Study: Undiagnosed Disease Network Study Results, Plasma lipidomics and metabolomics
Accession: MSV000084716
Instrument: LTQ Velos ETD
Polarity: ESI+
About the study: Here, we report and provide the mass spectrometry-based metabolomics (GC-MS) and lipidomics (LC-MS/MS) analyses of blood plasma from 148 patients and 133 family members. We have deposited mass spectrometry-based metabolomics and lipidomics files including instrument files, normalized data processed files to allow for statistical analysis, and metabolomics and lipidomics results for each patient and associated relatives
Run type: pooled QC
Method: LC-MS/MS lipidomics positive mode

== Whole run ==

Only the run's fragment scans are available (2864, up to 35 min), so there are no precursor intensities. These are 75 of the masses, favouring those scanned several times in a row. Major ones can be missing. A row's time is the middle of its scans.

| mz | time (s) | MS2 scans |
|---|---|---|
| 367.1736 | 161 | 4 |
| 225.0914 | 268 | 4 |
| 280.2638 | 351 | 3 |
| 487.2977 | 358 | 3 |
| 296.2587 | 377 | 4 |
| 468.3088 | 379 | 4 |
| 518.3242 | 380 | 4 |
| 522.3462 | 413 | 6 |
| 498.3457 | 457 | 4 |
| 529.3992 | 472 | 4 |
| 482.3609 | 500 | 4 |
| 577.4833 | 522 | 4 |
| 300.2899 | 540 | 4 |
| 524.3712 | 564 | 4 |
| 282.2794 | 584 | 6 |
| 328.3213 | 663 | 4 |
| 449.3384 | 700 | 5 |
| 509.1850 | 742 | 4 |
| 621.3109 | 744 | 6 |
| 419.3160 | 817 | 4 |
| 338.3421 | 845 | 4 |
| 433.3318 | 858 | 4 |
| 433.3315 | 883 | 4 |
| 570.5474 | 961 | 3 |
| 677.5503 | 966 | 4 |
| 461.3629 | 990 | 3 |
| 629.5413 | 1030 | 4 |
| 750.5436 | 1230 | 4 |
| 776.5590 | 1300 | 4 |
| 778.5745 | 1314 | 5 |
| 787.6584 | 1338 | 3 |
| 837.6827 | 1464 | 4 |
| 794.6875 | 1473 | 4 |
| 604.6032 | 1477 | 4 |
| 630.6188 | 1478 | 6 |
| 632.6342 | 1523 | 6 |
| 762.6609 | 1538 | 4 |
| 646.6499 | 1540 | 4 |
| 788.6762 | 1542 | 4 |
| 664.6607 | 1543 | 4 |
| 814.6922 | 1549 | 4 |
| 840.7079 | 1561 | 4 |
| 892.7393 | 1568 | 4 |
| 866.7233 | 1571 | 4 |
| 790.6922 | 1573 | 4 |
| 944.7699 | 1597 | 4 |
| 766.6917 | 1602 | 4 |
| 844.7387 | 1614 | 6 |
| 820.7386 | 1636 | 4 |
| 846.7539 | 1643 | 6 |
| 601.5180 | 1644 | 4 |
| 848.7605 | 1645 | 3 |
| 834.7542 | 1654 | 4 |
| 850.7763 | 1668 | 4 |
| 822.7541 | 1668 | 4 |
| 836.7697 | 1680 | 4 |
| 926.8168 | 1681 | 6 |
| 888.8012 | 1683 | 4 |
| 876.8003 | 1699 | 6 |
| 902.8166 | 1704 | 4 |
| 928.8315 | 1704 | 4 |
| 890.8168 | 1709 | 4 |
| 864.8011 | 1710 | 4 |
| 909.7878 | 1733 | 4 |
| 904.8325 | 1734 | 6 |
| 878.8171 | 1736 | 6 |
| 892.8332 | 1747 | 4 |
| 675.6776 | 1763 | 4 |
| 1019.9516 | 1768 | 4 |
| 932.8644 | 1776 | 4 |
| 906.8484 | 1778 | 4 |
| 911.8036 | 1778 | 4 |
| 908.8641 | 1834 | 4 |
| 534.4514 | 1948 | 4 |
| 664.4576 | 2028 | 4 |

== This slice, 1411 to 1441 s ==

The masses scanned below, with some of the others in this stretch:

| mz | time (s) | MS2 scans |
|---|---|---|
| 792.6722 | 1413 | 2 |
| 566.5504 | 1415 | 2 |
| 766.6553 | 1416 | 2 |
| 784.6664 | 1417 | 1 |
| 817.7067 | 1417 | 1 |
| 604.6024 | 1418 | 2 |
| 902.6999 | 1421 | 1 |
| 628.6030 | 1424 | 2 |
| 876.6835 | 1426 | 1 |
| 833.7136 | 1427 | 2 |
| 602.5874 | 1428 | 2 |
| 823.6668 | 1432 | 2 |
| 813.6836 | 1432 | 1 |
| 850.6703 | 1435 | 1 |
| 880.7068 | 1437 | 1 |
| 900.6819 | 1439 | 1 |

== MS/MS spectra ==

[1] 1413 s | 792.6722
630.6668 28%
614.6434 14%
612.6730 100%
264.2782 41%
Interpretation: The ion is C48H90NO7+. This scan alone may not settle the call.

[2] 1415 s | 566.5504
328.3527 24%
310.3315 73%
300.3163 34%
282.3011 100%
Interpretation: Ion formula probably C36H72NO3+. This scan alone may not settle the call. Much of the strong signal is not assigned to this ion.

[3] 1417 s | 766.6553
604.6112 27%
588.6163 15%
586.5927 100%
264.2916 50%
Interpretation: Likely formula C46H89NO8 ([M+H-H2O]+, ion C46H88NO7+). This scan alone may not settle the call.
Fragment ions: 586.5927 C40H76NO+

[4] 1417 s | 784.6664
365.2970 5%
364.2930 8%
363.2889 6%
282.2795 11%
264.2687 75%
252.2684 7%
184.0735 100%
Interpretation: Fragments are those of a hexosylceramide. Mass fits HexCer 18:1;O2/22:0, C46H89NO8, as [M+H]+.
Fragment ions: 252.2684 C17H34N+; 264.2687 C18H34N+; 282.2795 C18H36NO+; 363.2889 C23H39O3+

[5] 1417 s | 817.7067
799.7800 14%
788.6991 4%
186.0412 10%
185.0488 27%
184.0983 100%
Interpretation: Ion formula probably C47H96N2O6P+. The selected precursor is its M+2 isotope peak.

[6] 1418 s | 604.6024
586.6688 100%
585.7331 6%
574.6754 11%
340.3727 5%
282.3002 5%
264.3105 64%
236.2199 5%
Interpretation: The ion is C40H78NO2+. This scan alone may not settle the call. Much of the strong signal is not assigned to this ion.

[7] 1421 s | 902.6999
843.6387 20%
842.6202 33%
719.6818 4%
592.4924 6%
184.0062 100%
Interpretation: Ion formula probably C54H97NO7P+. This scan alone may not settle the call.

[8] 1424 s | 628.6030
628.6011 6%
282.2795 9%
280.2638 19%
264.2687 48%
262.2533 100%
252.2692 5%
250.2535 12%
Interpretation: [M+H-H2O]+ of Cer 42:3;O2, C42H79NO3 (rule-based lipid annotation).
Fragment ions: 250.2535 C17H32N+; 252.2692 C17H34N+; 262.2533 C18H32N+; 264.2687 C18H34N+; 280.2638 C18H34NO+; 282.2795 C18H36NO+; 628.6011 C42H78NO2+ precursor

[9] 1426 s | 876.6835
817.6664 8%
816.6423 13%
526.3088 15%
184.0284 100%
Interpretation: Ion formula probably C52H95NO7P+. This scan alone may not settle the call.
Fragment ions: 184.0284 C8H9O3P+•; 816.6423 C50H89O6P+•

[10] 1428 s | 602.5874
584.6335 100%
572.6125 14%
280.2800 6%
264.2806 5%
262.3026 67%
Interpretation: The ion is C40H76NO2+. This scan alone may not settle the call. Much of the strong signal is not assigned to this ion.

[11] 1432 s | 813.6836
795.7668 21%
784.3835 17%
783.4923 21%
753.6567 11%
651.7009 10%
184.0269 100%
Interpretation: Ion formula probably C47H94N2O6P+. This scan alone may not settle the call.

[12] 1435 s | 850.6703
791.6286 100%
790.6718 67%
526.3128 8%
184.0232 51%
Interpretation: Ion formula probably C50H93NO7P+. This scan alone may not settle the call.

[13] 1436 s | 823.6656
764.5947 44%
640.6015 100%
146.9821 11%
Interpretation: Likely formula C46H93N2O6P ([M+Na]+, ion C46H93N2NaO6P+).
Fragment ions: 146.9821 C2H5NaO4P+; 764.5947 C43H84NNaO6P+

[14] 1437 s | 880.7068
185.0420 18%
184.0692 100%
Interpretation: Ion formula probably C52H97NO7P+. The selected precursor is its M+2 isotope peak.

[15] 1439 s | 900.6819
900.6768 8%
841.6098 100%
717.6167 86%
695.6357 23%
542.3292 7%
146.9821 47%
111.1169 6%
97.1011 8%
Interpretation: Likely formula C52H96NO7P ([M+Na]+, ion C52H96NNaO7P+).
Fragment ions: 97.1011 C7H13+; 111.1169 C8H15+; 146.9821 C2H5NaO4P+; 695.6357 C47H83O3+; 841.6098 C49H87NaO7P+; 900.6768 C52H96NNaO7P+ precursor

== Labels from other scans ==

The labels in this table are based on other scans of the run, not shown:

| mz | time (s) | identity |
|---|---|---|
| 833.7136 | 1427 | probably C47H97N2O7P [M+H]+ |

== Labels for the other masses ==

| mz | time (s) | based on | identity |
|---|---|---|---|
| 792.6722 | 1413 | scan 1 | probably C48H90NO7+ |
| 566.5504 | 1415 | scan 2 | tentatively C36H72NO3+ (the spectrum may be mixed) |
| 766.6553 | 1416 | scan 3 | probably C46H89NO8 [M+H-H2O]+ |
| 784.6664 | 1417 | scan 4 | HexCer 18:1;O2/22:0, C46H89NO8 [M+H]+ |
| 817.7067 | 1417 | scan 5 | perhaps an isotope peak of C47H96N2O6P+ |
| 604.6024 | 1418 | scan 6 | probably C40H78NO2+ (the spectrum may be mixed) |
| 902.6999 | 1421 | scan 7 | tentatively C54H97NO7P+ |
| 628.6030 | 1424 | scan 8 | Cer 42:3;O2, C42H79NO3 [M+H-H2O]+ |
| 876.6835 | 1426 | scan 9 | tentatively C52H95NO7P+ |
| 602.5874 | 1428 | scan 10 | probably C40H76NO2+ (the spectrum may be mixed) |
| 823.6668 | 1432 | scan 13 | probably C46H93N2O6P [M+Na]+ |
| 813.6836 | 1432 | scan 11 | tentatively C47H94N2O6P+ |
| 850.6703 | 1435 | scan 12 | tentatively C50H93NO7P+ |
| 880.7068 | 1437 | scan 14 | perhaps an isotope peak of C52H97NO7P+ |
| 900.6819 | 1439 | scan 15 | probably C52H96NO7P [M+Na]+ |